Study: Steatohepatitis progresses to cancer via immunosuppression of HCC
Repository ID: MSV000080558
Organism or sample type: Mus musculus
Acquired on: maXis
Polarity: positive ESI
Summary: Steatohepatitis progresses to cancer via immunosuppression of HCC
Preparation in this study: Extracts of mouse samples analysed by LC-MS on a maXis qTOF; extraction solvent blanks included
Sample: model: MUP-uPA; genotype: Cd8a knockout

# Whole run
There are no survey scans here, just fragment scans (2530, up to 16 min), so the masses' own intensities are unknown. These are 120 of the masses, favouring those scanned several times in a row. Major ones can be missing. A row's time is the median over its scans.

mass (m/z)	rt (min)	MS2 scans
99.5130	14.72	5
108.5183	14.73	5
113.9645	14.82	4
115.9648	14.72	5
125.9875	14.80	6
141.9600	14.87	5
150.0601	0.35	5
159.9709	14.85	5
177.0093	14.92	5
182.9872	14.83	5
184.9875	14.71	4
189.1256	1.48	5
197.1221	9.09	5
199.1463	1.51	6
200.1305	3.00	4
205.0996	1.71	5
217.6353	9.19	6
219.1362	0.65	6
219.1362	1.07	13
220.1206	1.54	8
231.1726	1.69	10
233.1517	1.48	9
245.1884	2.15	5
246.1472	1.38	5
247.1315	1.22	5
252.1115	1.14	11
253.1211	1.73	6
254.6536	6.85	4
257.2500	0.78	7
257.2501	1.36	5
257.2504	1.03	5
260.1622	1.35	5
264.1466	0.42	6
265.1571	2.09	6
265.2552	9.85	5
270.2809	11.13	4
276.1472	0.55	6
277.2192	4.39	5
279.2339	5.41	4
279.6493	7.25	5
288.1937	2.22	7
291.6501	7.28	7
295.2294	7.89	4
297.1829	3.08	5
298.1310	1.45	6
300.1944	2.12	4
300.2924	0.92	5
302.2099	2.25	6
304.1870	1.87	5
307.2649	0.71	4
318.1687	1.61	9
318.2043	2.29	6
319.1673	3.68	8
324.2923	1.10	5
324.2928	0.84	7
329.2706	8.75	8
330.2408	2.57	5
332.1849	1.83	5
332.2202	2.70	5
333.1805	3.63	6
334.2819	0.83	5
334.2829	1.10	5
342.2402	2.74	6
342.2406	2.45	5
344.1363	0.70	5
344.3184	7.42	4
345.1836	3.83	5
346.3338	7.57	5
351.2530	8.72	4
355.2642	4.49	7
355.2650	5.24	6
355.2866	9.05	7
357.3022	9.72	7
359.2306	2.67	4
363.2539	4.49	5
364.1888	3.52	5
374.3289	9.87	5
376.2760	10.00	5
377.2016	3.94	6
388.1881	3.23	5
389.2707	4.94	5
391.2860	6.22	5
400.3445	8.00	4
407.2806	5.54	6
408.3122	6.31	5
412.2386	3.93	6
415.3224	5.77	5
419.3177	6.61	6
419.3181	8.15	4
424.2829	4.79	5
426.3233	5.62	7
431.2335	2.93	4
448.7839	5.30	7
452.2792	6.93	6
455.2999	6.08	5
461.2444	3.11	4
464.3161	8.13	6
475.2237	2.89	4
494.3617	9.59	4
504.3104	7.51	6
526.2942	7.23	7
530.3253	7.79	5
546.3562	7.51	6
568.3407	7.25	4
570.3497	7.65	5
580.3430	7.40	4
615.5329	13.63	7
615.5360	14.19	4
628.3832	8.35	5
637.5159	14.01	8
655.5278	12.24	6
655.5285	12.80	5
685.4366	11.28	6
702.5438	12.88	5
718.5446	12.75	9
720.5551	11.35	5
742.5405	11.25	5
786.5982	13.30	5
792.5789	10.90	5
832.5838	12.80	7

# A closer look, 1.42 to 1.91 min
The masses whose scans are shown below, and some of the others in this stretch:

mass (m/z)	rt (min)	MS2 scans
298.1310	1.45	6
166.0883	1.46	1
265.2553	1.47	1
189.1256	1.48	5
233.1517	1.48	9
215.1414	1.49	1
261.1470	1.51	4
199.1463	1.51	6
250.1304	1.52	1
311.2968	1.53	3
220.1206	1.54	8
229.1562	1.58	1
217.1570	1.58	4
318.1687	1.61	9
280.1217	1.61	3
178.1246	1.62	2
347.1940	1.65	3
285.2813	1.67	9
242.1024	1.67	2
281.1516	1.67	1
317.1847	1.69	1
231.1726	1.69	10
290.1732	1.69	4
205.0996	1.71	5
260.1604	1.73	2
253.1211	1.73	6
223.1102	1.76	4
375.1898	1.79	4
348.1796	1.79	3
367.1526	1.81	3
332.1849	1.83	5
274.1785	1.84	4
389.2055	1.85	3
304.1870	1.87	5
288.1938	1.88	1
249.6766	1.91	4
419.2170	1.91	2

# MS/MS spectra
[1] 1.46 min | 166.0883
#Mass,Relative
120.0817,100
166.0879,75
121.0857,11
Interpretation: Phenylalanine, NC(Cc1ccccc1)C(=O)O; C9H11NO2, [M+H]+. No standard was run.
Possible structures for C9H11NO2 [M+H]+ (probability):
- 93% Phenylalanine, NC(Cc1ccccc1)C(=O)O
- 7% not listed
Annotated peaks:
- 166.0879 = precursor
- 120.0817 = C8H10N+ phenylalanine immonium

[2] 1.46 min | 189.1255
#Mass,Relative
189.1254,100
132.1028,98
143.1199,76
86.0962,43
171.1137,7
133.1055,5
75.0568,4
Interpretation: Likely formula C8H16N2O3 ([M+H]+, ion C8H17N2O3+). Likely class: Carboxylic acids and derivatives.
Possible structures for C8H16N2O3 [M+H]+ (probability):
- 15% Gly-Ile, CCC(C)C(NC(=O)CN)C(=O)O
- 12% Gly-Leu, CC(C)CC(NC(=O)CN)C(=O)O
- 73% not listed
Annotated peaks:
- 189.1254 = precursor
- 171.1137 = C8H15N2O2+ (H2O lost)
- 143.1199 = C7H15N2O+ (CH2O2 lost)
- 132.1028 = C6H14NO2+ (C2H3NO lost)
- 86.0962 = C5H12N+ (C3H5NO3 lost)
- 75.0568 = C2H7N2O+ (C6H10O2 lost)

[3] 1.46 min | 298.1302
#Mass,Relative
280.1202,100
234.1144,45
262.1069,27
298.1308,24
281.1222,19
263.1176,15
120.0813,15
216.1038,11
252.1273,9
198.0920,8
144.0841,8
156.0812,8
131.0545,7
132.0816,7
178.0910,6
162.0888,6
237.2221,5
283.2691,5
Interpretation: Likely formula C14H19NO6 ([M+H]+, ion C14H20NO6+).
Possible structures for C14H19NO6 [M+H]+ (probability):
- 24% O=C(O)C(Cc1ccccc1)NCC1(O)OCC(O)C1O
- 19% O=C(O)C(Cc1ccccc1)NCC(=O)C(O)C(O)CO
- 57% not listed
Annotated peaks:
- 298.1308 = precursor
- 280.1202 = C14H18NO5+ (H2O lost)
- 262.1069 = C14H16NO4+ (2 H2O lost)
- 252.1273 = C13H18NO4+ (CH2O2 lost)
- 234.1144 = C13H16NO3+ (CH2O2 + H2O lost)
- 216.1038 = C13H14NO2+
- 198.0920 = C13H12NO+
- 156.0812 = C11H10N+
- 132.0816 = C9H10N+ (C5H10O6 lost)
- 120.0813 = C8H10N+ (C6H10O6 lost)

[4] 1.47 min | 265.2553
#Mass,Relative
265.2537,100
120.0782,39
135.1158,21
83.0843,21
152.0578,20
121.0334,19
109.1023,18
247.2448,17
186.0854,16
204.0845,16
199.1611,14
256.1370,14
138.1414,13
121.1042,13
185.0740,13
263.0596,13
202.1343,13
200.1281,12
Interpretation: Mass differences fit H2O to 247.2448. Fragments with one fitting formula: 109.1023 C8H13+. No confident formula. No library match.

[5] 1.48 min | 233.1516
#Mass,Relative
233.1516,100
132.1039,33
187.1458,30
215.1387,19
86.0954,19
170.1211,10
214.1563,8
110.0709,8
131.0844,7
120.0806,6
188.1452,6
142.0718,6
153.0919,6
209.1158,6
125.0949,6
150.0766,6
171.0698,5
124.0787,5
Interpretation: Tentative composition C10H21N2O4+.
Possible structures for C10H20N2O4 [M+H]+ (probability):
- 13% 2-[(3-amino-2-hydroxybutanoyl)amino]-4-methylpentanoic acid, CC(C)CC(NC(=O)C(O)C(C)N)C(=O)O
- 3% Threonylleucine, CC(C)CC(NC(=O)C(N)C(C)O)C(=O)O
- 84% not listed
Annotated peaks:
- 233.1516 = precursor
- 215.1387 = C10H19N2O3+ (H2O lost)
- 187.1458 = C9H19N2O2+ (CH2O2 lost)
- 153.0919 = C9H13O2+
- 150.0766 = C5H12NO4+ (C5H9N lost)
- 132.1039 = C6H14NO2+ (C4H7NO2 lost)
- 125.0949 = C8H13O+ (C2H8N2O3 lost)
- 120.0806 = C8H10N+
- 86.0954 = C5H12N+ (C5H9NO4 lost)

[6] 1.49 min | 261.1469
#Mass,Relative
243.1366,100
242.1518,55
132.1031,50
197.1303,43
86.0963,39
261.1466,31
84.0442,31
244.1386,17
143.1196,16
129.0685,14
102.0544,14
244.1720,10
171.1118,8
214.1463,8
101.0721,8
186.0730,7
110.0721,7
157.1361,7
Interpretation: Likely formula C11H20N2O5 ([M+H]+, ion C11H21N2O5+).
Possible structures for C11H20N2O5 [M+H]+ (probability):
- 17% Glu-Leu, CC(C)CC(NC(=O)C(N)CCC(=O)O)C(=O)O
- 14% glutamylisoleucine, CCC(C)C(NC(=O)C(N)CCC(=O)O)C(=O)O
- 5% gamma-Glutamylleucine, CC(C)CC(NC(=O)CCC(N)C(=O)O)C(=O)O
- 64% not listed
Annotated peaks:
- 261.1466 = precursor
- 243.1366 = C11H19N2O4+ (H2O lost)
- 197.1303 = C10H17N2O2+ (CH2O2 + H2O lost)
- 171.1118 = C8H15N2O2+ (C3H6O3 lost)
- 157.1361 = C8H17N2O+ (C3H4O4 lost)
- 143.1196 = C7H15N2O+ (C4H6O4 lost)
- 132.1031 = C6H14NO2+ (C5H7NO3 lost)
- 129.0685 = C5H9N2O2+ (C6H12O3 lost)
- 102.0544 = C4H8NO2+ (C7H13NO3 lost)
- 101.0721 = C4H9N2O+ (C7H12O4 lost)
- 86.0963 = C5H12N+ (C6H9NO5 lost)
- 84.0442 = C4H6NO+ (C7H15NO4 lost)

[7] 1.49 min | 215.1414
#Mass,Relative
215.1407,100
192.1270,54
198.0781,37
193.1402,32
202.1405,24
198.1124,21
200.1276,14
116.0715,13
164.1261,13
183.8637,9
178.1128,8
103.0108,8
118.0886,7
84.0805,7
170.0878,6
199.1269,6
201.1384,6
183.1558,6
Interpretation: Tentative composition C10H19N2O3+. This scan alone may not settle the call.

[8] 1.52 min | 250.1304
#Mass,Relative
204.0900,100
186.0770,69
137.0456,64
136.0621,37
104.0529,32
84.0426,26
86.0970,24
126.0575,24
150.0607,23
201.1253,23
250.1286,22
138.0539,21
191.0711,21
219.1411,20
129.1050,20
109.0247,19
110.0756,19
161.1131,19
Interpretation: Ion formula C10H20NO6+; adduct and structure open. This scan alone may not settle the call.

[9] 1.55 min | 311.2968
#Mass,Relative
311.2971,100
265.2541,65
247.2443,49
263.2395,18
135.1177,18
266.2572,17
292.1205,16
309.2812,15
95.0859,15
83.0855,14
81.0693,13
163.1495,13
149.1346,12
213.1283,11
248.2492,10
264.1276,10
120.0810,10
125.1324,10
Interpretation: Mass differences fit C2H6O to 265.2541. Formula candidates: C20H39O2+, score 0.59. Top candidate: [M+H]+ of C20H38O2. Under C20H39O2+: fragment formulas: 265.2541 C18H33O+, 263.2395 C18H31O+, 247.2443 C18H31+, 163.1495 C12H19+, 149.1346 C11H17+, 135.1177 C10H15+, 125.1324 C9H17+, 95.0859 C7H11+, 83.0855 C6H11+, 81.0693 C6H9+. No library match.

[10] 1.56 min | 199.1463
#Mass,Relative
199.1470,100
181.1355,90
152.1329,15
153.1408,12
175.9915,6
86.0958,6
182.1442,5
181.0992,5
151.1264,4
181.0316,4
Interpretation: Tentative composition C10H19N2O2+.
Annotated peaks:
- 199.1470 = precursor
- 181.1355 = C10H17N2O+ (H2O lost)
- 153.1408 = C9H17N2+ (CH2O2 lost)
- 86.0958 = C5H12N+ (C5H7NO2 lost)

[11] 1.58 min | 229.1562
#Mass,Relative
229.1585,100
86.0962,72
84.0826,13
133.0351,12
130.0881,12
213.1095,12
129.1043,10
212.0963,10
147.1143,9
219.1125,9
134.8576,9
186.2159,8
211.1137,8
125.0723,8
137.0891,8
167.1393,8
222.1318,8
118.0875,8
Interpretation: Likely formula C11H20N2O3 ([M+H]+, ion C11H21N2O3+). This scan alone may not settle the call.
Annotated peaks:
- 229.1585 = precursor
- 147.1143 = C6H15N2O2+ (C5H6O lost)
- 130.0881 = C6H12NO2+ (C5H9NO lost)
- 129.1043 = C6H13N2O+ (C5H8O2 lost)
- 125.0723 = C6H9N2O+ (C5H12O2 lost)
- 118.0875 = C5H12NO2+ (C6H9NO lost)
- 86.0962 = C5H12N+ (C6H9NO3 lost)
- 84.0826 = C5H10N+ (C6H11NO3 lost)

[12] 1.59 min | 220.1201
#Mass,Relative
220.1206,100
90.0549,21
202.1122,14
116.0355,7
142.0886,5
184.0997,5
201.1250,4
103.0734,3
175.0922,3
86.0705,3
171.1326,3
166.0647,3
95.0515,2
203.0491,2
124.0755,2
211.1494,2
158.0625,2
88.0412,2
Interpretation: Tentatively pantothenic acid, CC(C)(CO)C(O)C(=O)NCCC(=O)O (C9H17NO5, [M+H]+).
Possible structures for C9H17NO5 [M+H]+ (probability):
- 58% pantothenic acid, CC(C)(CO)C(O)C(=O)NCCC(=O)O
- 3% 2-[(2,4-dihydroxy-3,3-dimethylbutanoyl)amino]propanoic acid, CC(NC(=O)C(O)C(C)(C)CO)C(=O)O
- 39% not listed
Annotated peaks:
- 220.1206 = precursor
- 184.0997 = C9H14NO3+ (2 H2O lost)
- 142.0886 = C7H12NO2+ (C2H6O3 lost)
- 124.0755 = C7H10NO+
- 116.0355 = C4H6NO3+ (C5H12O2 lost)
- 95.0515 = C6H7O+
- 90.0549 = C3H8NO2+ (C6H10O3 lost)
- 88.0412 = C3H6NO2+ (C6H12O3 lost)

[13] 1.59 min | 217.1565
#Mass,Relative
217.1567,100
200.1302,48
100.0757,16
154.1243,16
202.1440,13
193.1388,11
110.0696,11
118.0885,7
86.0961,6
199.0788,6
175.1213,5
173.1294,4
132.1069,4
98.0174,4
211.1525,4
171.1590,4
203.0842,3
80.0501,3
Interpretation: Tentative composition C10H21N2O3+.
Annotated peaks:
- 217.1567 = precursor
- 200.1302 = C10H18NO3+ (NH3 lost)
- 173.1294 = C8H17N2O2+ (C2H4O lost)
- 154.1243 = C9H16NO+ (CH5NO2 lost)
- 118.0885 = C5H12NO2+ (C5H9NO lost)
- 100.0757 = C5H10NO+ (C5H11NO2 lost)
- 86.0961 = C5H12N+ (C5H9NO3 lost)
- 80.0501 = C5H6N+

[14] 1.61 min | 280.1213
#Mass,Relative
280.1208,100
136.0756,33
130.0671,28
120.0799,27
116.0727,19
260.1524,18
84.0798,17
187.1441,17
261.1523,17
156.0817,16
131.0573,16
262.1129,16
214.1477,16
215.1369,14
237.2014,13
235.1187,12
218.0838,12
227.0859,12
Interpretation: Tentative composition C14H18NO5+. This scan alone may not settle the call.

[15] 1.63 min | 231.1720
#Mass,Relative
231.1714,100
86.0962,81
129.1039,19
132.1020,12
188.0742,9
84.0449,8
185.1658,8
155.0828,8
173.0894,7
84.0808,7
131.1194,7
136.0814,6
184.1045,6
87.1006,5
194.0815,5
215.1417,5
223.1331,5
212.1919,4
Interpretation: Likely formula C11H22N2O3 ([M+H]+, ion C11H23N2O3+). Likely class: Carboxylic acids and derivatives.
Annotated peaks:
- 231.1714 = precursor
- 215.1417 = C10H19N2O3+ (CH4 lost)
- 185.1658 = C10H21N2O+ (CH2O2 lost)
- 132.1020 = C6H14NO2+ (C5H9NO lost)
- 131.1194 = C6H15N2O+ (C5H8O2 lost)
- 129.1039 = C6H13N2O+ (C5H10O2 lost)
- 86.0962 = C5H12N+ (C6H11NO3 lost)
- 84.0808 = C5H10N+ (C6H13NO3 lost)
- 84.0449 = C4H6NO+ (C7H17NO2 lost)

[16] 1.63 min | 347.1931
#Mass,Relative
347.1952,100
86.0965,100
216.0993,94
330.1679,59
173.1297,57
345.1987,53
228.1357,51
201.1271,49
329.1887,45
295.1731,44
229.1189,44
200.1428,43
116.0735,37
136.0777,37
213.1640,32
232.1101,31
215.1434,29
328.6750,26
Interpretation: Likely formula C14H26N4O6 ([M+H]+, ion C14H27N4O6+). This scan alone may not settle the call.
Annotated peaks:
- 347.1952 = precursor
- 330.1679 = C14H24N3O6+ (NH3 lost)
- 232.1101 = C12H14N3O2+
- 229.1189 = C10H17N2O4+ (C4H10N2O2 lost)
- 228.1357 = C10H18N3O3+ (C4H9NO3 lost)
- 216.0993 = C8H14N3O4+ (C6H13NO2 lost)
- 173.1297 = C8H17N2O2+ (C6H10N2O4 lost)
- 136.0777 = C8H10NO+
- 86.0965 = C5H12N+

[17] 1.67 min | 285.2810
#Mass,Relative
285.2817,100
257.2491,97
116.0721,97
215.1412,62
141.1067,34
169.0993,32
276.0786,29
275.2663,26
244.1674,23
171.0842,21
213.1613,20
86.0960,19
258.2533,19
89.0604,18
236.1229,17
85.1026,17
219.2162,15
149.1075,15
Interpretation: Mass differences fit C2H4 to 257.2491. Fragments with one fitting formula: 89.0604 C4H9O2+, 85.1026 C6H13+. Possible markers: 89.0604 (polyethylene glycol unit). No confident formula. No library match.

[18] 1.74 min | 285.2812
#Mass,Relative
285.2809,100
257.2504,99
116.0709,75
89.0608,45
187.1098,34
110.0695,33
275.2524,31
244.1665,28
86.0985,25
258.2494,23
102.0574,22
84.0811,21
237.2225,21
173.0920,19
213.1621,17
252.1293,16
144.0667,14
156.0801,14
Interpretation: Mass differences fit C2H4 to 257.2504. Fragments with one fitting formula: 89.0608 C4H9O2+, 84.0811 C5H10N+. Possible markers: 89.0608 (polyethylene glycol unit), 84.0811 (lysine or pipecolate immonium). No confident formula. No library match.

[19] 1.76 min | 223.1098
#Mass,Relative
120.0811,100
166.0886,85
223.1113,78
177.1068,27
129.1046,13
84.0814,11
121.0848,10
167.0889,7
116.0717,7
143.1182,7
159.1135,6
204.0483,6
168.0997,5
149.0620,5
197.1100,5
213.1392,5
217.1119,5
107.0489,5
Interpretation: Formula C11H14N2O3, ion [M+H]+. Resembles Glycyl-L-phenylalanine (NCC(=O)NC(Cc1ccccc1)C(=O)O) but not peak for peak; possibly an isomer.
Annotated peaks:
- 223.1113 = precursor
- 166.0886 = C9H12NO2+ (C2H3NO lost)
- 149.0620 = C9H9O2+ (C2H6N2O lost)
- 120.0811 = C8H10N+ (C3H5NO3 lost)

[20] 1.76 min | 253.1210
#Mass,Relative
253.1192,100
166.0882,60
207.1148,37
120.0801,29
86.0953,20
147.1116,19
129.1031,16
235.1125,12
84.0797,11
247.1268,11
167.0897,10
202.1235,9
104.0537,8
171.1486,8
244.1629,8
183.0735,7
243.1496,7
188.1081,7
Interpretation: Tentatively Ser-phe, NC(CO)C(=O)NC(Cc1ccccc1)C(=O)O or a related isomer (C12H16N2O4, [M+H]+). Likely class: Carboxylic acids and derivatives.
Annotated peaks:
- 253.1192 = precursor
- 207.1148 = C11H15N2O2+ (CH2O2 lost)
- 166.0882 = C9H12NO2+ (C3H5NO2 lost)
- 129.1031 = C6H13N2O+ (C6H4O3 lost)
- 120.0801 = C8H10N+ (C4H7NO4 lost)
- 86.0953 = C5H12N+ (C7H5NO4 lost)
- 84.0797 = C5H10N+ (C7H7NO4 lost)

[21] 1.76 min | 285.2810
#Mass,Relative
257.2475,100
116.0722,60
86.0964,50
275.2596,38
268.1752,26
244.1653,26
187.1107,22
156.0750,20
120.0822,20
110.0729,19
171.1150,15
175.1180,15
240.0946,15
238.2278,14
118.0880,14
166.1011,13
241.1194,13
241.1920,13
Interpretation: No confident formula. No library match.

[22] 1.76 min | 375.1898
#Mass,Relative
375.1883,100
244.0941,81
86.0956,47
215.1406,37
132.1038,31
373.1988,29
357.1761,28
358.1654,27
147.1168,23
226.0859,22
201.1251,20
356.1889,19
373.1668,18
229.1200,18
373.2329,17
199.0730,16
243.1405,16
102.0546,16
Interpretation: Likely formula C15H26N4O7 ([M+H]+, ion C15H27N4O7+). This scan alone may not settle the call.
Annotated peaks:
- 375.1883 = precursor
- 358.1654 = C15H24N3O7+ (NH3 lost)
- 357.1761 = C15H25N4O6+ (H2O lost)
- 244.0941 = C9H14N3O5+ (C6H13NO2 lost)
- 229.1200 = C10H17N2O4+ (C5H10N2O3 lost)
- 215.1406 = C10H19N2O3+ (C5H8N2O4 lost)
- 201.1251 = C9H17N2O3+ (C6H10N2O4 lost)
- 199.0730 = C8H11N2O4+ (C7H16N2O3 lost)
- 147.1168 = C11H15+
- 132.1038 = C6H14NO2+
- 102.0546 = C4H8NO2+
- 86.0956 = C5H12N+

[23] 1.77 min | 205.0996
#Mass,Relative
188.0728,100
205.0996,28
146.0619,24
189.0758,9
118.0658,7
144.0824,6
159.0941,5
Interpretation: [M+H]+ of C11H12N2O2, probably Tryptophan, NC(Cc1c[nH]c2ccccc12)C(=O)O.
Possible structures for C11H12N2O2 [M+H]+ (probability):
- 84% Tryptophan, NC(Cc1c[nH]c2ccccc12)C(=O)O
- 16% not listed
Annotated peaks:
- 205.0996 = precursor
- 188.0728 = C11H10NO2+ (NH3 lost)
- 159.0941 = C10H11N2+ tryptophan immonium
- 146.0619 = C9H8NO+ (C2H5NO lost)
- 144.0824 = C10H10N+ (CH3NO2 lost)
- 118.0658 = C8H8N+ (*c1c[nH]c2ccccc12)

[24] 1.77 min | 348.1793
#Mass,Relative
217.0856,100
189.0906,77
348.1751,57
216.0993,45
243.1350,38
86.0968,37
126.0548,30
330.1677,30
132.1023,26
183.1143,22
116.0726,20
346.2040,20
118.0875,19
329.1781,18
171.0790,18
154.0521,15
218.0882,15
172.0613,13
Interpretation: Likely formula C14H25N3O7 ([M+H]+, ion C14H26N3O7+).
Annotated peaks:
- 348.1751 = precursor
- 330.1677 = C14H24N3O6+ (H2O lost)
- 243.1350 = C11H19N2O4+ (C3H7NO3 lost)
- 216.0993 = C8H14N3O4+ (C6H12O3 lost)
- 183.1143 = C9H15N2O2+ (C5H11NO5 lost)
- 172.0613 = C7H10NO4+ (C7H16N2O3 lost)
- 171.0790 = C7H11N2O3+ (C7H15NO4 lost)
- 154.0521 = C7H8NO3+ (C7H18N2O4 lost)
- 132.1023 = C6H14NO2+
- 126.0548 = C6H8NO2+
- 118.0875 = C5H12NO2+
- 116.0726 = C5H10NO2+
- 86.0968 = C5H12N+

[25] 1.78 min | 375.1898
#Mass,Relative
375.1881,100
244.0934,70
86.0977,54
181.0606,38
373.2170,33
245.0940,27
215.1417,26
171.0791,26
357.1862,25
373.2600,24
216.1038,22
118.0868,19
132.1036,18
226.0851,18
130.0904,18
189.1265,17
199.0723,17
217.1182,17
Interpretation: Likely formula C15H26N4O7 ([M+H]+, ion C15H27N4O7+). This scan alone may not settle the call.
Annotated peaks:
- 375.1881 = precursor
- 244.0934 = C9H14N3O5+ (C6H13NO2 lost)
- 217.1182 = C9H17N2O4+ (C6H10N2O3 lost)
- 216.1038 = C13H14NO2+
- 215.1417 = C10H19N2O3+ (C5H8N2O4 lost)
- 199.0723 = C8H11N2O4+ (C7H16N2O3 lost)
- 181.0606 = C8H9N2O3+ (C7H18N2O4 lost)
- 171.0791 = C7H11N2O3+
- 132.1036 = C6H14NO2+
- 118.0868 = C5H12NO2+
- 86.0977 = C5H12N+

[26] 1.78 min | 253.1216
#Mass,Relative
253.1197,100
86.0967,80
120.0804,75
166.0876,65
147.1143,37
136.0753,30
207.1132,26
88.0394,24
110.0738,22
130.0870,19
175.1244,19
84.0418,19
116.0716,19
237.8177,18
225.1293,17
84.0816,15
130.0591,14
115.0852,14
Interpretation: Likely formula C12H16N2O4 ([M+H]+, ion C12H17N2O4+). This scan alone may not settle the call.
Possible structures for C12H16N2O4 [M+H]+ (probability):
- 17% Ser-phe, NC(CO)C(=O)NC(Cc1ccccc1)C(=O)O
- 83% not listed
Annotated peaks:
- 253.1197 = precursor
- 207.1132 = C11H15N2O2+ (CH2O2 lost)
- 175.1244 = C11H15N2+ (CH2O4 lost)
- 166.0876 = C9H12NO2+ (C3H5NO2 lost)
- 136.0753 = C8H10NO+ (C4H7NO3 lost)
- 130.0870 = C6H12NO2+ (C6H5NO2 lost)
- 120.0804 = C8H10N+ (C4H7NO4 lost)
- 116.0716 = C5H10NO2+ (C7H7NO2 lost)
- 88.0394 = C3H6NO2+ (C9H11NO2 lost)
- 86.0967 = C5H12N+ (C7H5NO4 lost)
- 84.0816 = C5H10N+ (C7H7NO4 lost)

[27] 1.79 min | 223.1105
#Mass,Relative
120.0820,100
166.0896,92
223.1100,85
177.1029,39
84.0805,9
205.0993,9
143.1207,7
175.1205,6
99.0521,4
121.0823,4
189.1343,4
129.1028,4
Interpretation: Likely Glycyl-phenylalanine, NCC(=O)NC(Cc1ccccc1)C(=O)O or a close isomer (C11H14N2O3, [M+H]+). Likely class: Carboxylic acids and derivatives.
Annotated peaks:
- 223.1100 = precursor
- 205.0993 = C11H13N2O2+ (H2O lost)
- 177.1029 = C10H13N2O+ (CH2O2 lost)
- 120.0820 = C8H10N+ (C3H5NO3 lost)
- 84.0805 = C5H10N+ (C6H5NO3 lost)

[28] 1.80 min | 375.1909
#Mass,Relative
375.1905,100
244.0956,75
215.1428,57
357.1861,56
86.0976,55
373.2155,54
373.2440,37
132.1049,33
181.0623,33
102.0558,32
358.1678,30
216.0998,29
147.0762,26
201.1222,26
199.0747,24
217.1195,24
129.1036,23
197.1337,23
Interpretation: Likely formula C15H26N4O7 ([M+H]+, ion C15H27N4O7+). This scan alone may not settle the call.
Annotated peaks:
- 375.1905 = precursor
- 217.1195 = C9H17N2O4+ (C6H10N2O3 lost)
- 216.0998 = C8H14N3O4+ (C7H13NO3 lost)
- 201.1222 = C9H17N2O3+ (C6H10N2O4 lost)
- 181.0623 = C8H9N2O3+ (C7H18N2O4 lost)
- 147.0762 = C5H11N2O3+
- 129.1036 = C6H13N2O+
- 102.0558 = C4H8NO2+
- 86.0976 = C5H12N+

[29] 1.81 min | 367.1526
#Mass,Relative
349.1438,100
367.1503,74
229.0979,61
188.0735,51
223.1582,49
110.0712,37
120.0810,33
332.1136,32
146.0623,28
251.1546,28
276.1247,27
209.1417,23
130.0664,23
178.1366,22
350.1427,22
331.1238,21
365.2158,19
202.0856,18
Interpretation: Likely formula C17H22N2O7 ([M+H]+, ion C17H23N2O7+). This scan alone may not settle the call.
Possible structures for C17H22N2O7 [M+H]+ (probability):
- 30% 1-beta-D-Glucopyranosyl-L-tryptophan, NC(Cc1cn(C2OC(CO)C(O)C(O)C2O)c2ccccc12)C(=O)O
- 70% not listed
Annotated peaks:
- 367.1503 = precursor
- 349.1438 = C17H21N2O6+ (H2O lost)
- 332.1136 = C17H18NO6+ (H2O + NH3 lost)
- 276.1247 = C15H18NO4+ (C2H5NO3 lost)
- 229.0979 = C13H13N2O2+ (C4H10O5 lost)
- 202.0856 = C12H12NO2+ (C5H11NO5 lost)
- 188.0735 = C11H10NO2+ (C6H13NO5 lost)
- 146.0623 = C9H8NO+
- 130.0664 = C9H8N+
- 120.0810 = C8H10N+

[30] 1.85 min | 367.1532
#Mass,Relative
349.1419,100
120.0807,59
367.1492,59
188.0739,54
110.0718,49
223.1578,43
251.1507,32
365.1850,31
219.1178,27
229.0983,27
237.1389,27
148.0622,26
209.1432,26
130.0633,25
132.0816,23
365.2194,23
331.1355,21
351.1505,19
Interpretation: Likely formula C17H22N2O7 ([M+H]+, ion C17H23N2O7+). This scan alone may not settle the call.
Possible structures for C17H22N2O7 [M+H]+ (probability):
- 30% 1-beta-D-Glucopyranosyl-L-tryptophan, NC(Cc1cn(C2OC(CO)C(O)C(O)C2O)c2ccccc12)C(=O)O
- 70% not listed
Annotated peaks:
- 367.1492 = precursor
- 349.1419 = C17H21N2O6+ (H2O lost)
- 237.1389 = C16H17N2+
- 229.0983 = C13H13N2O2+ (C4H10O5 lost)
- 148.0622 = C5H10NO4+
- 132.0816 = C9H10N+
- 120.0807 = C8H10N+

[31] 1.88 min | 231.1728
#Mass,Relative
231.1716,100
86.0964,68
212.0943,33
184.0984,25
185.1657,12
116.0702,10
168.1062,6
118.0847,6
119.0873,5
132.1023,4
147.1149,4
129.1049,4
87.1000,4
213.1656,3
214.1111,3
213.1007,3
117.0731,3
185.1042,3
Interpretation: Likely formula C11H22N2O3 ([M+H]+, ion C11H23N2O3+). This scan alone may not settle the call.
Possible structures for C11H22N2O3 [M+H]+ (probability):
- 32% 2-(5-aminopentanoylamino)-4-methylpentanoic acid, CC(C)CC(NC(=O)CCCCN)C(=O)O
- 3% 2-(5-aminopentanoylamino)-3-methylpentanoic acid, CCC(C)C(NC(=O)CCCCN)C(=O)O (in silico)
- 65% not listed
Annotated peaks:
- 231.1716 = precursor
- 185.1657 = C10H21N2O+ (CH2O2 lost)
- 147.1149 = C6H15N2O2+ (C5H8O lost)
- 132.1023 = C6H14NO2+ (C5H9NO lost)
- 119.0873 = C9H11+
- 116.0702 = C5H10NO2+ (C6H13NO lost)
- 86.0964 = C5H12N+ (C6H11NO3 lost)

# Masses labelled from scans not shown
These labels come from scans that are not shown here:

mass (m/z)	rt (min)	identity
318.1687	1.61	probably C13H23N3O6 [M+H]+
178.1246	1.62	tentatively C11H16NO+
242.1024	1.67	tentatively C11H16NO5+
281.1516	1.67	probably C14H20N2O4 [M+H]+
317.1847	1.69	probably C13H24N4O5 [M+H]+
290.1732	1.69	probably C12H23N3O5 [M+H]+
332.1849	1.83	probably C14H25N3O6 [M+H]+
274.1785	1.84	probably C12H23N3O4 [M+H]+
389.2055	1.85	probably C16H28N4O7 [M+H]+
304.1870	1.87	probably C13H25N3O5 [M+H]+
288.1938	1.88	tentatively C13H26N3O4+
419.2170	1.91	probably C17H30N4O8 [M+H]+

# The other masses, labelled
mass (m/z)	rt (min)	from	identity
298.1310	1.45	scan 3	probably C14H19NO6 [M+H]+
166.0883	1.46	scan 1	Phenylalanine, C9H11NO2 [M+H]+
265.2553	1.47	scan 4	not assigned
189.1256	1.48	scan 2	probably C8H16N2O3 [M+H]+
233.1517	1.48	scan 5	tentatively C10H21N2O4+
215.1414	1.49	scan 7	tentatively C10H19N2O3+
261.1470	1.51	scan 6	probably C11H20N2O5 [M+H]+
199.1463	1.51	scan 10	tentatively C10H19N2O2+
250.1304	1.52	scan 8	probably C10H20NO6+
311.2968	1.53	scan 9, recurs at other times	not assigned (perhaps background, or a peak's tail)
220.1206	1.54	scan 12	tentatively pantothenic acid, C9H17NO5 [M+H]+
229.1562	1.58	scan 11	probably C11H20N2O3 [M+H]+
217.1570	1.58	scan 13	tentatively C10H21N2O3+
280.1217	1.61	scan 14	tentatively C14H18NO5+
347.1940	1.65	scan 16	probably C14H26N4O6 [M+H]+
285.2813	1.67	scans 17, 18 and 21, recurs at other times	not assigned (perhaps background, or a peak's tail)
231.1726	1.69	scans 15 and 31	probably C11H22N2O3 [M+H]+
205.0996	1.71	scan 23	likely Tryptophan, C11H12N2O2 [M+H]+
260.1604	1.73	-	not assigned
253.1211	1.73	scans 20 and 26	tentatively Ser-phe or an isomer, C12H16N2O4 [M+H]+
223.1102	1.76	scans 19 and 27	likely Glycyl-phenylalanine or an isomer, C11H14N2O3 [M+H]+
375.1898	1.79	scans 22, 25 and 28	probably C15H26N4O7 [M+H]+
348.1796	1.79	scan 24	probably C14H25N3O7 [M+H]+
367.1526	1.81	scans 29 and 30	probably C17H22N2O7 [M+H]+
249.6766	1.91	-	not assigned